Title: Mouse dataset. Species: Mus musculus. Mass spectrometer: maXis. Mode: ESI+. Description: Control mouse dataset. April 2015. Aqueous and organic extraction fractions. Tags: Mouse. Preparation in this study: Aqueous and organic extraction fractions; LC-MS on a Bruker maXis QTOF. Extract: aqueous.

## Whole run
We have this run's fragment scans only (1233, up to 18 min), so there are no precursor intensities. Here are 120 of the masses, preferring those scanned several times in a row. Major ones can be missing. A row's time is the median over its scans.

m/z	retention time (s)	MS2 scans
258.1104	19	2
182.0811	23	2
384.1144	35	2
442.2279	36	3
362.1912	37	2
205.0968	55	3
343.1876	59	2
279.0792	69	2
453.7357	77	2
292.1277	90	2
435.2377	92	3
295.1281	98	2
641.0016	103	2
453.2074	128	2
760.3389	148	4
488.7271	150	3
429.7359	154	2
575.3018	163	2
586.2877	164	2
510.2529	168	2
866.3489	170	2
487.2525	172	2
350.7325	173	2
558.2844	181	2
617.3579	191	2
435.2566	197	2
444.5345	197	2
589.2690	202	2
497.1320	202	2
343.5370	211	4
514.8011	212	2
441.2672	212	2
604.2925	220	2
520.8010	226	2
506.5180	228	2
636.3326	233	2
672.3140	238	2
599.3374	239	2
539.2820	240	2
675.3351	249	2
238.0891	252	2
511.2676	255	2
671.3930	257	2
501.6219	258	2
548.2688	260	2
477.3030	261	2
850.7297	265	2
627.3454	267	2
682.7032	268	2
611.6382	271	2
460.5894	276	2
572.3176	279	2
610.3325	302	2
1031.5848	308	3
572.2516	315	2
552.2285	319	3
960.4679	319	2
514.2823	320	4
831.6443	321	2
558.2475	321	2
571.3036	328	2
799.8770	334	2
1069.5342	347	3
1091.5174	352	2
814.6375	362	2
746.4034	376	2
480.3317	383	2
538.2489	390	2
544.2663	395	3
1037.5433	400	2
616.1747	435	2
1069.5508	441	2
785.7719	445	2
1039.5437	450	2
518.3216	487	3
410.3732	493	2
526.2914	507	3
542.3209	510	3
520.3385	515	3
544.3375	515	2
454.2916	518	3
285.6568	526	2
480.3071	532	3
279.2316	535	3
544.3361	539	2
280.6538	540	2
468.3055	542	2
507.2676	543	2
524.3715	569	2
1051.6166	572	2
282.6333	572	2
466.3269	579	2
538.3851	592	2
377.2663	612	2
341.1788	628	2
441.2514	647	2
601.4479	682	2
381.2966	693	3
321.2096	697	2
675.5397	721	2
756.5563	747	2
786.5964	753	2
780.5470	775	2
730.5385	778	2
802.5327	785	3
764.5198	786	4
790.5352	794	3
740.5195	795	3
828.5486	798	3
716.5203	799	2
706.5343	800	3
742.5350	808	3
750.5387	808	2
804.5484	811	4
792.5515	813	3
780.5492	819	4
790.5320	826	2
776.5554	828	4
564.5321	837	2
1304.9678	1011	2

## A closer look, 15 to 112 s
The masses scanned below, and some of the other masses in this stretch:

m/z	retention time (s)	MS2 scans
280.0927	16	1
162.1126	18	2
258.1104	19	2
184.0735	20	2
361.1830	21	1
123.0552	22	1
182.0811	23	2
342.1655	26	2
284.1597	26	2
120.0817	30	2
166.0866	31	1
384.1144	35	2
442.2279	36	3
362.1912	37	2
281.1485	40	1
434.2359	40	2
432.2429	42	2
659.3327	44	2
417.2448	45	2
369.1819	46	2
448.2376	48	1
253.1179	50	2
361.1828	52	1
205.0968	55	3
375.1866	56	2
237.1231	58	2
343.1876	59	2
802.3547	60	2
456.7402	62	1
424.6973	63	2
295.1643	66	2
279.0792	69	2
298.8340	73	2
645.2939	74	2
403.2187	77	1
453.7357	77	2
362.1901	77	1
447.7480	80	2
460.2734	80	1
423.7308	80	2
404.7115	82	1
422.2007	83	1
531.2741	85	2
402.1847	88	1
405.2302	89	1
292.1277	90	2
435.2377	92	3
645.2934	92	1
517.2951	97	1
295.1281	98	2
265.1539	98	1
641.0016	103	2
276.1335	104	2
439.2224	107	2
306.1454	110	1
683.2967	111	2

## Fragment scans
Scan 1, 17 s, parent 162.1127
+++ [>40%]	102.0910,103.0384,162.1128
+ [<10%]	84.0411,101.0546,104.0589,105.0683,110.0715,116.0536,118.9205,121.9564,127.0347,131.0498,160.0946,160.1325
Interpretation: Tentative composition C7H16NO3+. (p = 0.71).
Assigned peaks:
  162.1128 C7H16NO3+ precursor
  103.0384 C4H7O3+
  102.0910 C5H12NO+

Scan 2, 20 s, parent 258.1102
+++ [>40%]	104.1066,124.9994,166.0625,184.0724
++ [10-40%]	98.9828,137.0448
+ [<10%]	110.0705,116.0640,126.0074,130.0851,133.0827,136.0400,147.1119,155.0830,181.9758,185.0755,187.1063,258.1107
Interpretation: Ion formula C8H21NO6P+; adduct and structure open. (p = 1.00).
Assigned peaks:
  258.1107 C8H21NO6P+ precursor
  184.0724 C5H15NO4P+
  166.0625 C5H13NO3P+
  130.0851 C6H12NO2+
  124.9994 C2H6O4P+
  104.1066 C5H14NO+
  98.9828 H4O4P+

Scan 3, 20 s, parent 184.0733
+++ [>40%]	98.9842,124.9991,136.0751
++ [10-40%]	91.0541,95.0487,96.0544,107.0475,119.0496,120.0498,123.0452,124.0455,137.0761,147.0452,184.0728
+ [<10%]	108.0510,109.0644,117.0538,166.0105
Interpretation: Ion formula C5H15NO4P+; adduct and structure open. (p = 0.99).
Assigned peaks:
  184.0728 C5H15NO4P+ precursor
  124.9991 C2H6O4P+
  98.9842 H4O4P+

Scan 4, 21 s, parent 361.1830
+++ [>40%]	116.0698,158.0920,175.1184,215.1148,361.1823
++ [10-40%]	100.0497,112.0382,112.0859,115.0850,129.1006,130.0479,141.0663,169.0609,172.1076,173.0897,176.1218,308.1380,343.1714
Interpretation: C13H25N6O6+; most likely C13H24N6O6 as [M+H]+. No structure assigned. (p = 0.94).
Assigned peaks:
  361.1823 C13H25N6O6+ precursor
  343.1714 C13H23N6O5+
  175.1184 C6H15N4O2+
  172.1076 C7H14N3O2+
  169.0609 C7H9N2O3+
  158.0920 C6H12N3O2+
  141.0663 C6H9N2O2+
  116.0698 C5H10NO2+
  115.0850 C5H11N2O+
  112.0859 C5H10N3+
  112.0382 C5H6NO2+
  100.0497 C3H6N3O+

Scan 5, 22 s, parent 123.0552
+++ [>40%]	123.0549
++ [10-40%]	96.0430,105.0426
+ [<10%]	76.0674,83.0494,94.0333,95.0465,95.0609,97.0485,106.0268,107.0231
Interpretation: C6H7N2O+; most likely C6H6N2O as [M+H]+. No structure assigned. (p = 0.89).
Structure candidates for C6H6N2O [M+H]+, most likely first:
  Nicotinamide, NC(=O)c1cccnc1 24%
  Picolinamide, NC(=O)c1ccccn1 9%
  6-methanimidoyl-1H-pyridin-2-one, N=Cc1cccc(=O)[nH]1 5%
  5-methanimidoyl-1H-pyridin-2-one, N=Cc1ccc(=O)[nH]c1 5%
  not listed 57%
Assigned peaks:
  123.0549 C6H7N2O+ precursor
  107.0231 C5H3N2O+
  106.0268 C6H4NO+
  105.0426 C6H5N2+
  96.0430 C5H6NO+
  95.0609 C5H7N2+
  83.0494 C5H7O+

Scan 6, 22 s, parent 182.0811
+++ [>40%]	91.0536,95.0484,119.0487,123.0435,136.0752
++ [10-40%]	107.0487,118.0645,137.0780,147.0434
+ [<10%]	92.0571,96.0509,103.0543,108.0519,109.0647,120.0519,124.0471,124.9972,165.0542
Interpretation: C9H11NO3, seen as [M+H]+. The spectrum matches Tyrosine, NC(Cc1ccc(O)cc1)C(=O)O (MSI level 2).
Assigned peaks:
  165.0542 C9H9O3+
  147.0434 C9H7O2+
  136.0752 C8H10NO+ tyrosine immonium
  123.0435 C7H7O2+
  119.0487 C8H7O+
  118.0645 C8H8N+
  109.0647 C7H9O+
  107.0487 C7H7O+ hydroxybenzyl
  103.0543 C8H7+
  95.0484 C6H7O+
  91.0536 C7H7+ benzyl/tropylium

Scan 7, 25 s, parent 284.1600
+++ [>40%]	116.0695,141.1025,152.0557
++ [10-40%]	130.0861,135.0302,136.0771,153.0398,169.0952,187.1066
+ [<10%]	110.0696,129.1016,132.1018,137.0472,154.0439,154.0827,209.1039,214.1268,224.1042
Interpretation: Small ions: 116.0695 C5H10NO2+. Ranked ion formulas (unconfirmed): C13H22N3O4+, score 0.35. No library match.

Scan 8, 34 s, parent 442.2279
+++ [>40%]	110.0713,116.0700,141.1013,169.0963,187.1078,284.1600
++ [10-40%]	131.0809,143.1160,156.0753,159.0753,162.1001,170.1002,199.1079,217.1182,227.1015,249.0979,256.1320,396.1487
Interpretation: C19H32N5O7+; most likely C19H31N5O7 as [M+H]+. No structure assigned. (p = 0.89).
Structure candidates for C19H31N5O7 [M+H]+, most likely first:
  CC(N)C(=O)NC(CO)C(=O)N1CCCC1C(=O)NC(C)C(=O)N1CCCC1C(=O)O (in silico) 11%
  CC(NC(=O)C1CCCN1C(=O)C(C)NC(=O)C(N)CO)C(=O)N1CCCC1C(=O)O (in silico) 6%
  not listed 83%
Assigned peaks:
  256.1320 C16H18NO2+
  227.1015 C10H15N2O4+
  217.1182 C9H17N2O4+
  199.1079 C9H15N2O3+
  187.1078 C8H15N2O3+
  169.0963 C8H13N2O2+
  159.0753 C6H11N2O3+
  156.0753 C6H10N3O2+
  141.1013 C7H13N2O+
  131.0809 C5H11N2O2+
  116.0700 C5H10NO2+
  110.0713 C5H8N3+

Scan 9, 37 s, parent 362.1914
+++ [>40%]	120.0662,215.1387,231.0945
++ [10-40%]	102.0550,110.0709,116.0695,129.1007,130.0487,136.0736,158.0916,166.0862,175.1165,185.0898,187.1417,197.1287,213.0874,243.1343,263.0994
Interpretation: C15H28N3O7+; most likely C15H27N3O7 as [M+H]+. No structure assigned. (p = 0.86).
Structure candidates for C15H27N3O7 [M+H]+, most likely first:
  Leu-Glu-Thr, CC(C)CC(N)C(=O)NC(CCC(=O)O)C(=O)NC(C(=O)O)C(C)O 40%
  Ile-Glu-Thr, CCC(C)C(N)C(=O)NC(CCC(=O)O)C(=O)NC(C(=O)O)C(C)O 14%
  Glu-Leu-Thr, CC(C)CC(NC(=O)C(N)CCC(=O)O)C(=O)NC(C(=O)O)C(C)O 4%
  not listed 42%
Assigned peaks:
  263.0994 C13H15N2O4+
  243.1343 C11H19N2O4+
  231.0945 C9H15N2O5+
  215.1387 C10H19N2O3+
  213.0874 C9H13N2O4+
  197.1287 C10H17N2O2+
  187.1417 C9H19N2O2+
  185.0898 C8H13N2O3+
  166.0862 C9H12NO2+
  158.0916 C6H12N3O2+
  136.0736 C8H10NO+
  130.0487 C5H8NO3+
  116.0695 C5H10NO2+
  110.0709 C5H8N3+
  102.0550 C4H8NO2+

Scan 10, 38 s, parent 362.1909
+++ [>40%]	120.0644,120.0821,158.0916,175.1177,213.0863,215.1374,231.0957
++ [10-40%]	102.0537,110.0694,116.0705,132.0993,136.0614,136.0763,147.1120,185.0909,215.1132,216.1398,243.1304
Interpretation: C15H28N3O7+; most likely C15H27N3O7 as [M+H]+. No structure assigned. This scan alone may not settle the call. (p = 0.80).
Structure candidates for C15H27N3O7 [M+H]+, most likely first:
  Leu-Glu-Thr, CC(C)CC(N)C(=O)NC(CCC(=O)O)C(=O)NC(C(=O)O)C(C)O 29%
  Ile-Glu-Thr, CCC(C)C(N)C(=O)NC(CCC(=O)O)C(=O)NC(C(=O)O)C(C)O 10%
  Glu-Leu-Thr, CC(C)CC(NC(=O)C(N)CCC(=O)O)C(=O)NC(C(=O)O)C(C)O 3%
  not listed 58%
Assigned peaks:
  243.1304 C11H19N2O4+
  231.0957 C9H15N2O5+
  215.1374 C10H19N2O3+
  213.0863 C9H13N2O4+
  185.0909 C8H13N2O3+
  158.0916 C6H12N3O2+
  147.1120 C6H15N2O2+
  136.0763 C8H10NO+
  136.0614 C4H10NO4+
  120.0644 C4H10NO3+
  116.0705 C5H10NO2+
  110.0694 C5H8N3+
  102.0537 C4H8NO2+

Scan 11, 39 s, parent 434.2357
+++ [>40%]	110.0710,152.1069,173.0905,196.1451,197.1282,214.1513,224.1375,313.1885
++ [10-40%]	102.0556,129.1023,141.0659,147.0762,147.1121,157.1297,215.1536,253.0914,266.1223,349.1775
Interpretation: Small ions: 102.0556 C4H8NO2+. No formula scored well. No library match.

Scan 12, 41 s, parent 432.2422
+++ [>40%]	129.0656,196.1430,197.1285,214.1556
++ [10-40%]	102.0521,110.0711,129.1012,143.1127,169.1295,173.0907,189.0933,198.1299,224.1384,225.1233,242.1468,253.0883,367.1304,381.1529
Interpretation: C18H34N5O7+; most likely C18H33N5O7 as [M+H]+. No structure assigned. This scan alone may not settle the call. (p = 0.89).
Structure candidates for C18H33N5O7 [M+H]+, most likely first:
  CC(C)CC(NC(=O)C(N)CCC(N)=O)C(=O)NC(C)C(=O)NC(C(=O)O)C(C)O (in silico) 10%
  CCC(C)C(NC(=O)C(N)CCC(N)=O)C(=O)NC(C)C(=O)NC(C(=O)O)C(C)O (in silico) 5%
  not listed 85%
Assigned peaks:
  225.1233 C11H17N2O3+
  224.1384 C11H18N3O2+
  197.1285 C10H17N2O2+
  196.1430 C10H18N3O+
  173.0907 C7H13N2O3+
  129.0656 C5H9N2O2+
  110.0711 C5H8N3+

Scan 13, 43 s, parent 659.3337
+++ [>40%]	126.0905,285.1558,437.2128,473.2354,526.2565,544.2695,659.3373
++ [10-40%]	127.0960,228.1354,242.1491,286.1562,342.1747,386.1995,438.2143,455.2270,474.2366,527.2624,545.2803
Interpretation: No formula scored well. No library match.

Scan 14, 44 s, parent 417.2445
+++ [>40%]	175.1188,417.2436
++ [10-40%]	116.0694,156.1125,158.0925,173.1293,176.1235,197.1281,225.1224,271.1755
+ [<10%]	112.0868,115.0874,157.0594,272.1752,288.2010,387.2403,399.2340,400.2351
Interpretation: C17H33N6O6+; most likely C17H32N6O6 as [M+H]+. No structure assigned. (p = 0.92).
Assigned peaks:
  417.2436 C17H33N6O6+ precursor
  399.2340 C17H31N6O5+
  288.2010 C12H26N5O3+
  272.1752 C16H22N3O+
  271.1755 C12H23N4O3+
  225.1224 C11H17N2O3+
  197.1281 C10H17N2O2+
  175.1188 C6H15N4O2+
  173.1293 C8H17N2O2+
  158.0925 C6H12N3O2+
  157.0594 C6H9N2O3+
  156.1125 C7H14N3O+
  116.0694 C5H10NO2+
  115.0874 C5H11N2O+
  112.0868 C5H10N3+

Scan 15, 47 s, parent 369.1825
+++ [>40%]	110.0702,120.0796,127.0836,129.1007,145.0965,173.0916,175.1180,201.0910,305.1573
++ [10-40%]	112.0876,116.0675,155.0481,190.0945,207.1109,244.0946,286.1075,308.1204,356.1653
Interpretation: No formula scored well. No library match.

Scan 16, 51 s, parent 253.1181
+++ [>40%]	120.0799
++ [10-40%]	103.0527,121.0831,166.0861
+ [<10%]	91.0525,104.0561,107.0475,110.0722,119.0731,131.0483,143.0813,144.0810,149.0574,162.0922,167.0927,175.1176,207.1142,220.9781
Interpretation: Tentatively Ser-phe, NC(CO)C(=O)NC(Cc1ccccc1)C(=O)O or a related isomer (C12H16N2O4, [M+H]+). (p = 0.64).
Assigned peaks:
  166.0861 C9H12NO2+
  162.0922 C10H12NO+
  149.0574 C9H9O2+
  144.0810 C10H10N+
  131.0483 C9H7O+
  103.0527 C8H7+

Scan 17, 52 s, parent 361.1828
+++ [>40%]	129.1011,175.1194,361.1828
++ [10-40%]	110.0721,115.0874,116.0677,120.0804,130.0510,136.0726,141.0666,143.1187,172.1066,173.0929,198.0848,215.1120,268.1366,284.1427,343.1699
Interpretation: Neutral losses: H2O to 343.1699. Small ions: 115.0874 C5H11N2O+. Ranked ion formulas (unconfirmed): C13H25N6O6+, score 0.14. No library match.

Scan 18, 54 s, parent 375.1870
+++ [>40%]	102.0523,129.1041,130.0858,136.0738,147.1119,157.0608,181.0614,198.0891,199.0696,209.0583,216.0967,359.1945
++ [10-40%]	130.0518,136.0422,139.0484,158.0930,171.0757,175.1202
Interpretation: C15H27N4O7+; most likely C15H26N4O7 as [M+H]+. No structure assigned. This scan alone may not settle the call. (p = 0.87).
Structure candidates for C15H26N4O7 [M+H]+, most likely first:
  Asn-Glu-Leu, CC(C)CC(NC(=O)C(CCC(=O)O)NC(=O)C(N)CC(N)=O)C(=O)O 11%
  Asn-Glu-Ile, CCC(C)C(NC(=O)C(CCC(=O)O)NC(=O)C(N)CC(N)=O)C(=O)O 7%
  not listed 82%
Assigned peaks:
  216.0967 C8H14N3O4+
  199.0696 C8H11N2O4+
  181.0614 C8H9N2O3+
  171.0757 C7H11N2O3+
  157.0608 C6H9N2O3+
  147.1119 C6H15N2O2+
  139.0484 C6H7N2O2+
  130.0858 C6H12NO2+

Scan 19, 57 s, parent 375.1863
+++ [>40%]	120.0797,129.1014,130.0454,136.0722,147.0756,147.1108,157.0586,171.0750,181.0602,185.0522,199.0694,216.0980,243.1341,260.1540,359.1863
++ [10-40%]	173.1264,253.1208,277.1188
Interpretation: C15H27N4O7+; most likely C15H26N4O7 as [M+H]+. No structure assigned. This scan alone may not settle the call. (p = 0.87).
Structure candidates for C15H26N4O7 [M+H]+, most likely first:
  Asn-Glu-Leu, CC(C)CC(NC(=O)C(CCC(=O)O)NC(=O)C(N)CC(N)=O)C(=O)O 11%
  Asn-Glu-Ile, CCC(C)C(NC(=O)C(CCC(=O)O)NC(=O)C(N)CC(N)=O)C(=O)O 7%
  not listed 82%
Assigned peaks:
  277.1188 C14H17N2O4+
  243.1341 C11H19N2O4+
  216.0980 C8H14N3O4+
  199.0694 C8H11N2O4+
  181.0602 C8H9N2O3+
  173.1264 C8H17N2O2+
  171.0750 C7H11N2O3+
  157.0586 C6H9N2O3+
  147.1108 C6H15N2O2+
  147.0756 C5H11N2O3+
  136.0722 C3H10N3O3+

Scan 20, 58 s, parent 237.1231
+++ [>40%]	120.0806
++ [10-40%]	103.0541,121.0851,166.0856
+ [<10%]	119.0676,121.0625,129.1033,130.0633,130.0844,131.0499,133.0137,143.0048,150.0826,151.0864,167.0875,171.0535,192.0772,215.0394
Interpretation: C12H17N2O3+; most likely C12H16N2O3 as [M+H]+. No structure assigned. (p = 0.92).
Assigned peaks:
  166.0856 C9H12NO2+
  131.0499 C9H7O+
  130.0844 C6H12NO2+
  130.0633 C9H8N+
  103.0541 C8H7+

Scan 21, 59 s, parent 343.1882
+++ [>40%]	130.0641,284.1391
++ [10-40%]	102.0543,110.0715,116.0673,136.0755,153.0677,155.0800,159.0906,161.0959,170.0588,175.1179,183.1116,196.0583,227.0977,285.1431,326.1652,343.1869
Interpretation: C17H23N6O2+; most likely C17H22N6O2 as [M+H]+. No structure assigned. This scan alone may not settle the call. (p = 0.81).
Structure candidates for C17H22N6O2 [M+H]+, most likely first:
  NC(N)=NCCCC1NC(=O)C(Cc2c[nH]c3ccccc23)NC1=O 45%
  not listed 55%
Assigned peaks:
  343.1869 C17H23N6O2+ precursor
  284.1391 C16H18N3O2+
  183.1116 C9H15N2O2+
  175.1179 C6H15N4O2+
  170.0588 C11H8NO+
  161.0959 C11H13O+
  159.0906 C10H11N2+
  155.0800 C7H11N2O2+
  153.0677 C12H9+
  136.0755 C8H10NO+
  130.0641 C9H8N+
  110.0715 C5H8N3+
  102.0543 C4H8NO2+

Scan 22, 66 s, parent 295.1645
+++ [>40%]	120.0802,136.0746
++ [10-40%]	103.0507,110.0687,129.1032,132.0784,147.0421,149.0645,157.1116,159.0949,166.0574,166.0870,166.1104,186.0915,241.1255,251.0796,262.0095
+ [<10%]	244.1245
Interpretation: Tentative composition C15H23N2O4+. (p = 0.54).
Assigned peaks:
  186.0915 C12H12NO+
  166.0870 C9H12NO2+
  147.0421 C9H7O2+
  136.0746 C8H10NO+
  103.0507 C3H7N2O2+

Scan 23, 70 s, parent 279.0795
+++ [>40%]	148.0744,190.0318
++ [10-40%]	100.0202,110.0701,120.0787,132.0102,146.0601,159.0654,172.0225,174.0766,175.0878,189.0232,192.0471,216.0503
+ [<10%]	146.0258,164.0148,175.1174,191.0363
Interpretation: Tentatively O=C(O)C1CSC(Cc2c[nH]c3ccc(O)cc23)N1 (C13H14N2O3S, [M+H]+). (p = 0.67).
Structure candidates for C13H14N2O3S [M+H]+, most likely first:
  O=C(O)C1CSC(Cc2c[nH]c3ccc(O)cc23)N1 67%
  not listed 33%
Assigned peaks:
  192.0471 C10H10NOS+
  190.0318 C10H8NOS+
  172.0225 C10H6NS+
  164.0148 C8H6NOS+
  148.0744 C9H10NO+
  146.0601 C9H8NO+
  146.0258 C5H8NO2S+
  132.0102 C4H6NO2S+
  100.0202 C4H6NS+

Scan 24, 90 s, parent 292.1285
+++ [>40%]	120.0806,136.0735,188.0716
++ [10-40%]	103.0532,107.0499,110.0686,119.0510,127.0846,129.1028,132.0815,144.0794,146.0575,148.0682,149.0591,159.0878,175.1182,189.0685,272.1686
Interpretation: C14H18N3O4+; most likely C14H17N3O4 as [M+H]+. No structure assigned. This scan alone may not settle the call. (p = 0.71).
Structure candidates, most likely first:
  NC(CO)C(=O)NC(Cc1c[nH]c2ccccc12)C(=O)O as [M+H]+ 15%
  2-(ethenoxycarbonylamino)-3-(1H-indol-3-yl)propanoic acid, C=COC(=O)NC(Cc1c[nH]c2ccccc12)C(=O)O as [M+NH4]+ 4%
  not listed 81%
Assigned peaks:
  188.0716 C11H10NO2+
  149.0591 C9H9O2+
  144.0794 C10H10N+
  136.0735 C8H10NO+
  132.0815 C9H10N+
  127.0846 C6H11N2O+
  107.0499 C7H7O+
  103.0532 C8H7+

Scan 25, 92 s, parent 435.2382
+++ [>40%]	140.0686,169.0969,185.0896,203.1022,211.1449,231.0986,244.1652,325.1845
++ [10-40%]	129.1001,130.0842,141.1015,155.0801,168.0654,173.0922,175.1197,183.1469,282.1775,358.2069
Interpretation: Probably not a sample metabolite as such: magnesium adduct ion, MgC15H38N3O8Na+. (p = 0.59)

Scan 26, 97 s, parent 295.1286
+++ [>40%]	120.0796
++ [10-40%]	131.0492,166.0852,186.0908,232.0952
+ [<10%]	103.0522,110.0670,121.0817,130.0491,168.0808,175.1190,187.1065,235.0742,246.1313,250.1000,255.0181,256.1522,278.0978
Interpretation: Tentatively Glutamylphenylalanine, NC(CCC(=O)NC(Cc1ccccc1)C(=O)O)C(=O)O (C14H18N2O5, [M+H]+). (p = 0.58).
Structure candidates for C14H18N2O5 [M+H]+, most likely first:
  Glutamylphenylalanine, NC(CCC(=O)NC(Cc1ccccc1)C(=O)O)C(=O)O 58%
  not listed 42%
Assigned peaks:
  232.0952 C13H14NO3+
  187.1065 C8H15N2O3+
  186.0908 C12H12NO+
  168.0808 C12H10N+
  166.0852 C9H12NO2+
  131.0492 C9H7O+
  130.0491 C5H8NO3+
  103.0522 C8H7+

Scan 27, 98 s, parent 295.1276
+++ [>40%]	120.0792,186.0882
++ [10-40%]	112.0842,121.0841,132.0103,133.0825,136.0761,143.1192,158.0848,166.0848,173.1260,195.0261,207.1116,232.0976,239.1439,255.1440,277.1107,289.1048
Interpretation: Tentative composition C14H19N2O5+. (p = 0.66). Likely class: Carboxylic acids and derivatives.
Assigned peaks:
  232.0976 C13H14NO3+
  207.1116 C11H15N2O2+
  195.0261 C9H7O5+
  166.0848 C9H12NO2+
  143.1192 C7H15N2O+
  136.0761 C8H10NO+

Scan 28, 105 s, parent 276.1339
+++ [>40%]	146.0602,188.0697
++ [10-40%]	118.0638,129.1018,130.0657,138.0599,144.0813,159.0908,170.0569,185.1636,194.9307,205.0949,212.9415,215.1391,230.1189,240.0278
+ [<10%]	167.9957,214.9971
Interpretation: Tentative composition C14H18N3O3+. (p = 0.61). Likely class: Carboxylic acids and derivatives.
Structure candidates for C14H17N3O3 [M+H]+, most likely first:
  Alanyl-tryptophan, CC(N)C(=O)NC(Cc1c[nH]c2ccccc12)C(=O)O 40%
  not listed 60%
Assigned peaks:
  205.0949 C11H13N2O2+
  188.0697 C11H10NO2+
  170.0569 C6H8N3O3+
  159.0908 C10H11N2+
  146.0602 C9H8NO+
  144.0813 C10H10N+
  130.0657 C9H8N+
  118.0638 C8H8N+

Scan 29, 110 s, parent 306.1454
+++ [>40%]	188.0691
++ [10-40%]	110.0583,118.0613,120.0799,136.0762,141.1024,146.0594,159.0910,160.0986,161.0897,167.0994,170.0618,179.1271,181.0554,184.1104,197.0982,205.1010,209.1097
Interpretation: Small ions: 161.0897 C6H13N2O3+. No formula scored well. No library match.

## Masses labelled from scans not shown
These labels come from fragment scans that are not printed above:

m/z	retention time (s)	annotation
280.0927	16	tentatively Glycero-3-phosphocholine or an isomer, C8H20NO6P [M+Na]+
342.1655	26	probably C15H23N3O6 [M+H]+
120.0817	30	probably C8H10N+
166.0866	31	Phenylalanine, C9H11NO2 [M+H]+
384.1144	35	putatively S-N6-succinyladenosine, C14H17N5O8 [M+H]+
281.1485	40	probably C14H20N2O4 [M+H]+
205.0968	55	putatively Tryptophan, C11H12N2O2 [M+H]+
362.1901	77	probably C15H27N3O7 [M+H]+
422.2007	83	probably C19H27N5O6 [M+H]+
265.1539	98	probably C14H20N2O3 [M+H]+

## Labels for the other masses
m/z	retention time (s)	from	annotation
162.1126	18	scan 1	tentatively C7H16NO3+
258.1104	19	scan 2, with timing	probably [M+H]+ of the molecule that gives 280.0927 (tentatively Glycero-3-phosphocholine or an isomer)
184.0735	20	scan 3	C5H15NO4P+
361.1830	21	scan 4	probably C13H24N6O6 [M+H]+
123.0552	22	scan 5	probably C6H6N2O [M+H]+
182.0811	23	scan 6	putatively Tyrosine, C9H11NO3 [M+H]+
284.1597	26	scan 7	no label
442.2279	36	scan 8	probably C19H31N5O7 [M+H]+
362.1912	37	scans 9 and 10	probably C15H27N3O7 [M+H]+
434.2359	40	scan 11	no label
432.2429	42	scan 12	probably C18H33N5O7 [M+H]+
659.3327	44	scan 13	no label
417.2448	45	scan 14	probably C17H32N6O6 [M+H]+
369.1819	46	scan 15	no label
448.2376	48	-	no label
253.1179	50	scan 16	tentatively Ser-phe or an isomer, C12H16N2O4 [M+H]+
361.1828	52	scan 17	no label
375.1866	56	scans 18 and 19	probably C15H26N4O7 [M+H]+
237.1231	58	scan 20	probably C12H16N2O3 [M+H]+
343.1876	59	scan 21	probably C17H22N6O2 [M+H]+
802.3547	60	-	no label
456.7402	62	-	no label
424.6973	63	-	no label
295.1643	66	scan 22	tentatively C15H23N2O4+
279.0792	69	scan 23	tentatively O=C(O)C1CSC(Cc2c[nH]c3ccc(O)cc23)N1, C13H14N2O3S [M+H]+
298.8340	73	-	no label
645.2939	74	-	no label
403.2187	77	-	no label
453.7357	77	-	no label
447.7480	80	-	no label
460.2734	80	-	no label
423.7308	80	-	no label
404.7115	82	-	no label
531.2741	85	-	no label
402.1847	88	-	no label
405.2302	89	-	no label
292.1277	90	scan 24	probably C14H17N3O4 [M+H]+
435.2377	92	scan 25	probably a magnesium adduct ion
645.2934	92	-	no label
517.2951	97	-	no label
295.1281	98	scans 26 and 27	tentatively Glutamylphenylalanine, C14H18N2O5 [M+H]+
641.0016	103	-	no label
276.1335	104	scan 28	tentatively C14H18N3O3+
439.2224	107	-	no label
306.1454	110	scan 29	no label
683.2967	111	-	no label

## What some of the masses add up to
- At 16 s, 2 masses probably come from one molecule, tentatively Glycero-3-phosphocholine or an isomer (C8H20NO6P): 280.0927 [M+Na]+ and 258.1104 [M+H]+.